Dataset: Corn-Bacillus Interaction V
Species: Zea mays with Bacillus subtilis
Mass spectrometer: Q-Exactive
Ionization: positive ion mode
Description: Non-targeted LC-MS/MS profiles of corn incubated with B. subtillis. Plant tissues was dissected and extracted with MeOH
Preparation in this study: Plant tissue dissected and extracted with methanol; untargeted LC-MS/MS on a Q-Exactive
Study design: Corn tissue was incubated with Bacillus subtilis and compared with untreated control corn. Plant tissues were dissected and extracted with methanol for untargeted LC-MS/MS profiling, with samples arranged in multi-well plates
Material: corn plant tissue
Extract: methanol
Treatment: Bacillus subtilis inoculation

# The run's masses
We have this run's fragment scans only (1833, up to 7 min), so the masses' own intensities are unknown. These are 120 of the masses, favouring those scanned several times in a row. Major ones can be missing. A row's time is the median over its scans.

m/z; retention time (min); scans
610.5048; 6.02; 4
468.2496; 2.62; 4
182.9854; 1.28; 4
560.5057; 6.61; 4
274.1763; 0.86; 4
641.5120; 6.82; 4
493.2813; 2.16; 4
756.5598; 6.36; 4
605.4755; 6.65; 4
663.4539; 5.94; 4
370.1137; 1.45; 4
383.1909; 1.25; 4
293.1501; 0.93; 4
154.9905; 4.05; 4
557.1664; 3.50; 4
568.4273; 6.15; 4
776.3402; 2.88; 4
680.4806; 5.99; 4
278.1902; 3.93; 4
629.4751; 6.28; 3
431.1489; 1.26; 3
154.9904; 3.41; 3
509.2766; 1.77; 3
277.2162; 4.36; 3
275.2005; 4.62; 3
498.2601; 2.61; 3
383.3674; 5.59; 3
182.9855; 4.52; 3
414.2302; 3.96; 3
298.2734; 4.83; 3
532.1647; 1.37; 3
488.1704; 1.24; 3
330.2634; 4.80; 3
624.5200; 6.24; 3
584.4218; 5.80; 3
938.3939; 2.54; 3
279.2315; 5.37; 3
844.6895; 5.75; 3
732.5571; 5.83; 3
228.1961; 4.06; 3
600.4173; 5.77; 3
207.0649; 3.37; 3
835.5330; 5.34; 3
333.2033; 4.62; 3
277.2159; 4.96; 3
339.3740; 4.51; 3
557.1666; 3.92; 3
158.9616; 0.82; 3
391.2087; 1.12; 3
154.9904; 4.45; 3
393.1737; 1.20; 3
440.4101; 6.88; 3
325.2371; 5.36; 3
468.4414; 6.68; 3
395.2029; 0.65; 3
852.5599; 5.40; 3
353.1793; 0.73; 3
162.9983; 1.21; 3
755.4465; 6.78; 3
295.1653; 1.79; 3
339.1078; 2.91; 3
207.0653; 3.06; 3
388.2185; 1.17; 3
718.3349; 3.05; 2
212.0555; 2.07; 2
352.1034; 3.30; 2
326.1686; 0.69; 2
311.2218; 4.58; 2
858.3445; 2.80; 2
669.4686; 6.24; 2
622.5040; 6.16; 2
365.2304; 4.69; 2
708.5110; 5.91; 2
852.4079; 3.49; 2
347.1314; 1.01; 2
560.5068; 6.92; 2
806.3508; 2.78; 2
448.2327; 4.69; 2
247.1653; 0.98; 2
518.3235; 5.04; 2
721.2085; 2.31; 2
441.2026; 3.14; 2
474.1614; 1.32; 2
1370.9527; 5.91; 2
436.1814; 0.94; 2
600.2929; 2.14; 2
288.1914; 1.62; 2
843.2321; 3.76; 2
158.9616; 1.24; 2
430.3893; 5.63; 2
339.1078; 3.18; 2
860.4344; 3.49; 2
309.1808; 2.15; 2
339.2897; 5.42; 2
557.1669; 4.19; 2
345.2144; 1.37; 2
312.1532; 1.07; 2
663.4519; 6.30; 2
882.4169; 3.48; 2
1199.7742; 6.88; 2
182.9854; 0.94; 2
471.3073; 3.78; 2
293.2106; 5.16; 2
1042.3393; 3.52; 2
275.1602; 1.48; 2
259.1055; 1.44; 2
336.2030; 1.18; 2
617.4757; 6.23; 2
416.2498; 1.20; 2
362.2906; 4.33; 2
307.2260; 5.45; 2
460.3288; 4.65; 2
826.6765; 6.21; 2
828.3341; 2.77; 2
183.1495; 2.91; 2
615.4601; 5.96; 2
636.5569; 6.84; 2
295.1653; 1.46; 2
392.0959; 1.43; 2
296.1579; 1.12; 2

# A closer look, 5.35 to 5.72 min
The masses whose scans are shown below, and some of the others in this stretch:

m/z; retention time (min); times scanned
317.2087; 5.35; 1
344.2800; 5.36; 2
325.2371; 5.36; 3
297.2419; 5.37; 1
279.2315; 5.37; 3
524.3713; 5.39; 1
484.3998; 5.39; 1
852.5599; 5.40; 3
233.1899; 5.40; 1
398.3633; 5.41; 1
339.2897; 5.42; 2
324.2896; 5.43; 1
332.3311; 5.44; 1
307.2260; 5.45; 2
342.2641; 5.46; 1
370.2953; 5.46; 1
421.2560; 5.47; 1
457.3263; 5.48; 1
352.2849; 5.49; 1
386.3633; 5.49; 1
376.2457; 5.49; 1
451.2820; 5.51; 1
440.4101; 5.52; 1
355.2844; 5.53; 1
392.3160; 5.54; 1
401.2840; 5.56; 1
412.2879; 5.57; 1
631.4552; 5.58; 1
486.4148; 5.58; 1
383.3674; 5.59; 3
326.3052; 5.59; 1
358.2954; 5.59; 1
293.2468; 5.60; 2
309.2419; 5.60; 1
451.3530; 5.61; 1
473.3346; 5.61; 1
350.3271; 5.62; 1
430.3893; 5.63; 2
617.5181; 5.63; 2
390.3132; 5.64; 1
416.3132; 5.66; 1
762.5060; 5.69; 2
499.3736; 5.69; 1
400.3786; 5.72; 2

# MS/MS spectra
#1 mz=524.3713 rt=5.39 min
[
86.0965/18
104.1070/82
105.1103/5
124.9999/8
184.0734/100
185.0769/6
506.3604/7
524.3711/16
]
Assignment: [M+H]+ of LPC 18:0, C26H54NO7P (rule-based lipid annotation).
Peak assignments:
  86.0965: C5H12N+
  104.1070: C5H14NO+
  124.9999: C2H6O4P+
  184.0734: C5H15NO4P+
  506.3604: C26H53NO6P+
  524.3711: C26H55NO7P+ (precursor)

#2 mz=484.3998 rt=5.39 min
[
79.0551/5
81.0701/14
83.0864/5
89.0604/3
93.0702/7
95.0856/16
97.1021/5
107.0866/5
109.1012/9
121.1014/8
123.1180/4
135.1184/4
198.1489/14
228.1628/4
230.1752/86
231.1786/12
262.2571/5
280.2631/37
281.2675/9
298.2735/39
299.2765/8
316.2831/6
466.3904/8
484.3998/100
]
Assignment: Best ion formula, uncertain: C28H54NO5+.
Peak assignments:
  79.0551: C6H7+
  81.0701: C6H9+
  83.0864: C6H11+
  93.0702: C7H9+
  95.0856: C7H11+
  97.1021: C7H13+
  109.1012: C8H13+
  121.1014: C9H13+
  198.1489: C11H20NO2+
  230.1752: C12H24NO3+
  280.2631: C18H34NO+
  298.2735: C18H36NO2+
  316.2831: C18H38NO3+
  466.3904: C28H52NO4+
  484.3998: C28H54NO5+ (precursor)

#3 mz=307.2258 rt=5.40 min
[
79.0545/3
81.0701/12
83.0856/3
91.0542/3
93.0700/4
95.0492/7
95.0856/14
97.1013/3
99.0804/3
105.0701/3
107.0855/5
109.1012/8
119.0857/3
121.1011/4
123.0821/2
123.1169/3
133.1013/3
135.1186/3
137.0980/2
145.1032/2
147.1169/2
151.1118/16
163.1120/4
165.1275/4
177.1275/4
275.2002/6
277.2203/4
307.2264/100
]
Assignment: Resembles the [M+H-H2O]+ spectrum of FA 18:3;O2 (m/z 293.2111); the precursor differs by +CH2. That gives C19H31O3+. Probably one more CH2 (methylated form or homolog); the site is not known. The scaffold is a hypothesis.
Peak assignments:
  79.0545: C6H7+
  81.0701: C6H9+
  83.0856: C6H11+
  91.0542: C7H7+
  93.0700: C7H9+
  95.0492: C6H7O+
  95.0856: C7H11+
  97.1013: C7H13+
  99.0804: C6H11O+
  105.0701: C8H9+
  107.0855: C8H11+
  109.1012: C8H13+
  119.0857: C9H11+
  121.1011: C9H13+
  123.1169: C9H15+
  133.1013: C10H13+
  147.1169: C11H15+
  151.1118: C10H15O+
  163.1120: C11H15O+
  165.1275: C11H17O+
  177.1275: C12H17O+
  275.2002: C18H27O2+
  307.2264: C19H31O3+ (precursor)

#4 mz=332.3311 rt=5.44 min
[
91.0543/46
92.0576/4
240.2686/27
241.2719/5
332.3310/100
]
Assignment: Benzyl-dimethyl-tetradecylammonium, CCCCCCCCCCCCCC[N+](C)(C)Cc1ccccc1 or a close isomer (C23H42N, [M]+). Likely class: Benzene and substituted derivatives.
Peak assignments:
  91.0543: C7H7+
  240.2686: C16H34N+
  332.3310: C23H42N+ (precursor)

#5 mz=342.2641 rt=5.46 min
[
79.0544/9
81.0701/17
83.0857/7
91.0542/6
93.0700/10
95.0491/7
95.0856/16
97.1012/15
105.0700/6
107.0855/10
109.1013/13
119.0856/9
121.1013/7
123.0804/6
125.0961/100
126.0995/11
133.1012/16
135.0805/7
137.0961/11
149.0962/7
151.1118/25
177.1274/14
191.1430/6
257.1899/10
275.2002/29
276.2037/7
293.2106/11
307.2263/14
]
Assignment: Likely formula C19H32O4 ([M+NH4]+, ion C19H36NO4+). Likely class: Fatty Acyls.
Peak assignments:
  79.0544: C6H7+
  81.0701: C6H9+
  83.0857: C6H11+
  91.0542: C7H7+
  93.0700: C7H9+
  95.0491: C6H7O+
  95.0856: C7H11+
  97.1012: C7H13+
  105.0700: C8H9+
  107.0855: C8H11+
  109.1013: C8H13+
  119.0856: C9H11+
  121.1013: C9H13+
  123.0804: C8H11O+
  125.0961: C8H13O+
  133.1012: C10H13+
  135.0805: C9H11O+
  137.0961: C9H13O+
  149.0962: C10H13O+
  151.1118: C10H15O+
  177.1274: C12H17O+
  257.1899: C18H25O+
  275.2002: C18H27O2+
  293.2106: C18H29O3+
  307.2263: C19H31O3+

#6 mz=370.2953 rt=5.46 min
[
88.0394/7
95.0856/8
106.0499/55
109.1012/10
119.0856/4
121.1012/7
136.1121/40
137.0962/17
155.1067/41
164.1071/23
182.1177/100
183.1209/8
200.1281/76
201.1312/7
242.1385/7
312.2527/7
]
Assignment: The ion is C21H40NO4+.
Peak assignments:
  88.0394: C3H6NO2+
  95.0856: C7H11+
  106.0499: C3H8NO3+
  109.1012: C8H13+
  119.0856: C9H11+
  121.1012: C9H13+
  136.1121: C9H14N+
  137.0962: C9H13O+
  155.1067: C9H15O2+
  164.1071: C10H14NO+
  182.1177: C10H16NO2+
  200.1281: C10H18NO3+
  242.1385: C12H20NO4+
  312.2527: C18H34NO3+

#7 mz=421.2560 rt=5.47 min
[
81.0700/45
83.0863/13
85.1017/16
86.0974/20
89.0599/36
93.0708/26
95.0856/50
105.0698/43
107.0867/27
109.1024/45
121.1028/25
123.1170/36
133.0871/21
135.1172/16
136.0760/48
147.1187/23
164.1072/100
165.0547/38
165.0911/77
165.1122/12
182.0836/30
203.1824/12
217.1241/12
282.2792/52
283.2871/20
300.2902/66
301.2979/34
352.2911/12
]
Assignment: Small ions: 136.0760 C8H10NO+, 135.1172 C10H15+, 123.1170 C9H15+, 105.0698 C8H9+, 95.0856 C7H11+, 93.0708 C7H9+, 89.0599 C4H9O2+, 86.0974 C5H12N+, 85.1017 C6H13+, 83.0863 C6H11+, 81.0700 C6H9+. Formula: undetermined. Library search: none.

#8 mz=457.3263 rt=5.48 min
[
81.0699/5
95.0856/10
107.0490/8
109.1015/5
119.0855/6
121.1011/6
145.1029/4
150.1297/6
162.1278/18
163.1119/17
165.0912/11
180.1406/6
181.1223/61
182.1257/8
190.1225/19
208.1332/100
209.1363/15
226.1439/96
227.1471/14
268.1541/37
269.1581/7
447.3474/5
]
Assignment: Best ion formula, uncertain: C24H45N2O6+. This ion alone may not settle the call.
Peak assignments:
  81.0699: C6H9+
  95.0856: C7H11+
  107.0490: C7H7O+
  109.1015: C8H13+
  119.0855: C9H11+
  121.1011: C9H13+
  162.1278: C11H16N+
  163.1119: C11H15O+
  165.0912: C10H13O2+
  181.1223: C11H17O2+
  190.1225: C12H16NO+
  208.1332: C12H18NO2+
  226.1439: C12H20NO3+
  268.1541: C14H22NO4+

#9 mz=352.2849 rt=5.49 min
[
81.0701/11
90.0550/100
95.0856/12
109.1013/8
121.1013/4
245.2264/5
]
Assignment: A weak lead: FA 18:2 amide of alanine, C21H37NO3, [M+H]+.
Peak assignments:
  81.0701: C6H9+
  90.0550: C3H8NO2+
  95.0856: C7H11+
  109.1013: C8H13+
  121.1013: C9H13+
  245.2264: C18H29+

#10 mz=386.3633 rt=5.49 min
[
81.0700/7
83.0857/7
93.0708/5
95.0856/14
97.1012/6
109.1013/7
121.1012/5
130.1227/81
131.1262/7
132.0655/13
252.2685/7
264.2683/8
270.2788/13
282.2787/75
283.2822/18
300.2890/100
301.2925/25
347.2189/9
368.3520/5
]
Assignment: Candidate ion formulas, none certain: C23H48NO3+ 0.90. Top candidate: [M+H]+ of C23H47NO3. If C23H48NO3+: peaks explained: 368.3520 C23H46NO2+, 300.2890 C18H38NO2+, 282.2787 C18H36NO+, 270.2788 C17H36NO+, 252.2685 C17H34N+, 132.0655 C5H10NO3+, 130.1227 C7H16NO+, 121.1012 C9H13+, 109.1013 C8H13+, 97.1012 C7H13+, 95.0856 C7H11+, 93.0708 C7H9+, 83.0857 C6H11+, 81.0700 C6H9+. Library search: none.

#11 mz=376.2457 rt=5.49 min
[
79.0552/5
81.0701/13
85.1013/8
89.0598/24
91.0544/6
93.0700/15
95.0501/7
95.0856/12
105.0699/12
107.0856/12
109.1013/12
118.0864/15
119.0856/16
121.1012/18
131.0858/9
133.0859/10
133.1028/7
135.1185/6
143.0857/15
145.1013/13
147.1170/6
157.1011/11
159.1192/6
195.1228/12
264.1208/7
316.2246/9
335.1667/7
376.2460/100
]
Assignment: Likely formula C20H35NO4 ([M+Na]+, ion C20H35NNaO4+). This ion alone may not settle the call.
Peak assignments:
  79.0552: C6H7+
  81.0701: C6H9+
  85.1013: C6H13+
  91.0544: C7H7+
  93.0700: C7H9+
  95.0501: C6H7O+
  95.0856: C7H11+
  105.0699: C8H9+
  107.0856: C8H11+
  109.1013: C8H13+
  118.0864: C5H12NO2+
  119.0856: C9H11+
  121.1012: C9H13+
  131.0858: C10H11+
  143.0857: C11H11+
  145.1013: C11H13+
  147.1170: C11H15+
  157.1011: C12H13+
  264.1208: C12H19NNaO4+
  316.2246: C18H31NNaO2+
  376.2460: C20H35NNaO4+ (precursor)

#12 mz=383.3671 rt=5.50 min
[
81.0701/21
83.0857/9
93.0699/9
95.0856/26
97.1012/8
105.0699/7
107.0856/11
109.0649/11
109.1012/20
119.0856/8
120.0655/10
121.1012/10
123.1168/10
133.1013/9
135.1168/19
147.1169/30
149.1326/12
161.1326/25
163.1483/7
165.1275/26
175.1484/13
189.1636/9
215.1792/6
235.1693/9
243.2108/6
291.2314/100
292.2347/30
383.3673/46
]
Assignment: The ion is C28H47+. Likely class: Steroids and steroid derivatives. This scan alone may not settle the call.
Peak assignments:
  81.0701: C6H9+
  83.0857: C6H11+
  93.0699: C7H9+
  95.0856: C7H11+
  97.1012: C7H13+
  105.0699: C8H9+
  107.0856: C8H11+
  109.1012: C8H13+
  119.0856: C9H11+
  121.1012: C9H13+
  123.1168: C9H15+
  133.1013: C10H13+
  135.1168: C10H15+
  147.1169: C11H15+
  149.1326: C11H17+
  161.1326: C12H17+
  163.1483: C12H19+
  175.1484: C13H19+
  189.1636: C14H21+
  215.1792: C16H23+
  243.2108: C18H27+
  383.3673: C28H47+ (precursor)
Structure candidates, most likely first:
  Campesterol, CC(C)C(C)CCC(C)C1CCC2C3CC=C4CC(O)CCC4(C)C3CCC12C as [M+H-H2O]+ (0.23)
  6alpha-hydroxycampestanol, CC(C)C(C)CCC(C)C1CCC2C3CC(O)C4CC(O)CCC4(C)C3CCC12C as [M+H-2H2O]+ (0.03)
  none of these (0.74)

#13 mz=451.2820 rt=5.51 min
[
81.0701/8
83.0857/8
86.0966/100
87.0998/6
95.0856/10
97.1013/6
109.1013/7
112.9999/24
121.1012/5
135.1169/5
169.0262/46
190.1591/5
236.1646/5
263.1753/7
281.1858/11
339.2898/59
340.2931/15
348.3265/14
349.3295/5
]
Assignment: Small ions: 121.1012 C9H13+, 109.1013 C8H13+, 97.1013 C7H13+, 95.0856 C7H11+, 86.0966 C5H12N+, 83.0857 C6H11+, 81.0701 C6H9+. Formula: undetermined. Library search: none.

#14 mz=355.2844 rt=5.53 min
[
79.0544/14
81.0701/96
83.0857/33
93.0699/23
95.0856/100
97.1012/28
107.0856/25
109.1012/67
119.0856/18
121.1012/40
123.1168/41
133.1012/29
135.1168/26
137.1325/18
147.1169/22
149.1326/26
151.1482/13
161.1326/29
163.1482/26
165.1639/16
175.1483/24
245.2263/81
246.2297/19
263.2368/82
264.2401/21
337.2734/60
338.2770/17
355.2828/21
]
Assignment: Likely formula C21H38O4 ([M+H]+, ion C21H39O4+).
Peak assignments:
  79.0544: C6H7+
  81.0701: C6H9+
  83.0857: C6H11+
  93.0699: C7H9+
  95.0856: C7H11+
  97.1012: C7H13+
  107.0856: C8H11+
  109.1012: C8H13+
  119.0856: C9H11+
  121.1012: C9H13+
  123.1168: C9H15+
  133.1012: C10H13+
  135.1168: C10H15+
  137.1325: C10H17+
  147.1169: C11H15+
  149.1326: C11H17+
  151.1482: C11H19+
  161.1326: C12H17+
  163.1482: C12H19+
  165.1639: C12H21+
  175.1483: C13H19+
  245.2263: C18H29+
  263.2368: C18H31O+
  337.2734: C21H37O3+
  355.2828: C21H39O4+ (precursor)

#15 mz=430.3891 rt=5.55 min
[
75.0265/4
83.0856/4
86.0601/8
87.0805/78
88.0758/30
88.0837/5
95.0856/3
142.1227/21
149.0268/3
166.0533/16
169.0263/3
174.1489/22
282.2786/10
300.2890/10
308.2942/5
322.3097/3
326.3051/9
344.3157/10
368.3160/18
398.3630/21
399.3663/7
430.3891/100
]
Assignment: Best ion formula, uncertain: C25H52NO4+.
Peak assignments:
  83.0856: C6H11+
  86.0601: C4H8NO+
  87.0805: C5H11O+
  88.0758: C4H10NO+
  95.0856: C7H11+
  142.1227: C8H16NO+
  174.1489: C9H20NO2+
  282.2786: C18H36NO+
  300.2890: C18H38NO2+
  326.3051: C20H40NO2+
  344.3157: C20H42NO3+
  368.3160: C22H42NO3+
  398.3630: C24H48NO3+
  430.3891: C25H52NO4+ (precursor)

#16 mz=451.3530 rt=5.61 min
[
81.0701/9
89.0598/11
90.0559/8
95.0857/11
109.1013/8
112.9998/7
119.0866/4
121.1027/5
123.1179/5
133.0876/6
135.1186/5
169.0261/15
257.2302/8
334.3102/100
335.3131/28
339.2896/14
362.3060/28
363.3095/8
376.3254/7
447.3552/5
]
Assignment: Likely formula C26H46N2O4 ([M+H]+, ion C26H47N2O4+). Likely class: Carboxylic acids and derivatives.
Peak assignments:
  81.0701: C6H9+
  90.0559: C3H8NO2+
  95.0857: C7H11+
  109.1013: C8H13+
  123.1179: C9H15+
  334.3102: C22H40NO+
  339.2896: C21H39O3+
  362.3060: C23H40NO2+

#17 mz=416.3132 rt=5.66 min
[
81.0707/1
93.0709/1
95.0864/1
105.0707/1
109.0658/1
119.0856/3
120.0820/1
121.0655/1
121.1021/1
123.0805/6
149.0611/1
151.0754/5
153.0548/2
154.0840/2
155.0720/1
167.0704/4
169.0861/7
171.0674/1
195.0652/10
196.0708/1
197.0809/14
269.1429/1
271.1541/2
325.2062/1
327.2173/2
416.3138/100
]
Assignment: Small ions: 119.0856 C9H11+, 109.0658 C7H9O+, 105.0707 C8H9+, 95.0864 C7H11+, 93.0709 C7H9+, 81.0707 C6H9+. Formula: undetermined. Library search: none.

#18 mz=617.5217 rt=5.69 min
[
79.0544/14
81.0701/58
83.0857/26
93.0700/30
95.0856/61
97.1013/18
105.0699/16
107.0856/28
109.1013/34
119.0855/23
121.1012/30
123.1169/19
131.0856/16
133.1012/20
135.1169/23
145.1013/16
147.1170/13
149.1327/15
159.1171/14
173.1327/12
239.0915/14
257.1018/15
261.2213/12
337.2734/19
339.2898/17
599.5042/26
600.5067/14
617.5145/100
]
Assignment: Small ions: 173.1327 C13H17+, 159.1171 C12H15+, 149.1327 C11H17+, 147.1170 C11H15+, 145.1013 C11H13+, 135.1169 C10H15+, 133.1012 C10H13+, 131.0856 C10H11+, 123.1169 C9H15+, 121.1012 C9H13+, 119.0855 C9H11+, 109.1013 C8H13+, 107.0856 C8H11+, 105.0699 C8H9+, 97.1013 C7H13+, 95.0856 C7H11+, 93.0700 C7H9+, 83.0857 C6H11+, 81.0701 C6H9+, 79.0544 C6H7+. Candidate ion formulas, none certain: C33H69N4O6+ 0.15. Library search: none.

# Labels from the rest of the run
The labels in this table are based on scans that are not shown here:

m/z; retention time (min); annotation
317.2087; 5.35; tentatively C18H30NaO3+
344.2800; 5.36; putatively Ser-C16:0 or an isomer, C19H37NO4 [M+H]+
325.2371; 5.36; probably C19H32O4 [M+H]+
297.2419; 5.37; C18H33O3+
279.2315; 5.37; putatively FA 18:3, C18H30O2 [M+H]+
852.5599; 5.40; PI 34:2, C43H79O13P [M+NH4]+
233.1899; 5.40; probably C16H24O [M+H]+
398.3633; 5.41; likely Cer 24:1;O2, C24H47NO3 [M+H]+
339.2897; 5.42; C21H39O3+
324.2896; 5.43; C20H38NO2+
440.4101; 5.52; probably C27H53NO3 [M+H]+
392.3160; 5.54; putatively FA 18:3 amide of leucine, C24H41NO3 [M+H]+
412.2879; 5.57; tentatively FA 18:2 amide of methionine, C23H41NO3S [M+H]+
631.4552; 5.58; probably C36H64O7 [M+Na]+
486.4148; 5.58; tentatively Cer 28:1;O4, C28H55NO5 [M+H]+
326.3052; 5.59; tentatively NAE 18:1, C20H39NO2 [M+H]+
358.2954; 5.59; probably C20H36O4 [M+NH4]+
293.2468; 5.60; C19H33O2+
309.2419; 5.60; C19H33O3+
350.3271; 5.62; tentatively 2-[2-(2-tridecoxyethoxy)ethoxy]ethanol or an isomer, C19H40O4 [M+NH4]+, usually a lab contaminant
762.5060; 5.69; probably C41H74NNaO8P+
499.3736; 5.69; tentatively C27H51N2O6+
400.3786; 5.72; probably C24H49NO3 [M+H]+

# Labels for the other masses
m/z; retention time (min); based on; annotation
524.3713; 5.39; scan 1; LPC 18:0, C26H54NO7P [M+H]+
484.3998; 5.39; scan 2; tentatively C28H54NO5+
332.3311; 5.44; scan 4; Benzyl-dimethyl-tetradecylammonium or an isomer, C23H42N [M]+, usually a lab contaminant
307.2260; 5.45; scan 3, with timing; probably [M+H-H2O]+ of the molecule that gives 342.2641 (C19H32O4)
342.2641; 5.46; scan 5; probably C19H32O4 [M+NH4]+
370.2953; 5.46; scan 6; C21H40NO4+
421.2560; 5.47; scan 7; unknown
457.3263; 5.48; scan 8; tentatively C24H45N2O6+
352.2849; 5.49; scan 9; tentatively FA 18:2 amide of alanine, C21H37NO3 [M+H]+
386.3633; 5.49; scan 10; unknown
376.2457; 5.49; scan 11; probably C20H35NO4 [M+Na]+
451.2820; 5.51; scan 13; unknown
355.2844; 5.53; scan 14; probably C21H38O4 [M+H]+
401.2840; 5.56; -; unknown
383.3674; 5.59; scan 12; probably C28H47+
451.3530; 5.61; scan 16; probably C26H46N2O4 [M+H]+
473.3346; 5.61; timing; probably [M+Na]+ of the molecule that gives 451.3530 (C26H46N2O4)
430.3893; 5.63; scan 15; tentatively C25H52NO4+
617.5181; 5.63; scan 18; unknown
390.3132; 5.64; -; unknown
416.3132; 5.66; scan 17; unknown

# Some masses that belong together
- At 5.46 min, 2 masses probably come from one molecule, C19H32O4: 342.2641 [M+NH4]+ and 307.2260 [M+H-H2O]+.
- At 5.61 min, 2 masses probably come from one molecule, C26H46N2O4: 451.3530 [M+H]+ and 473.3346 [M+Na]+.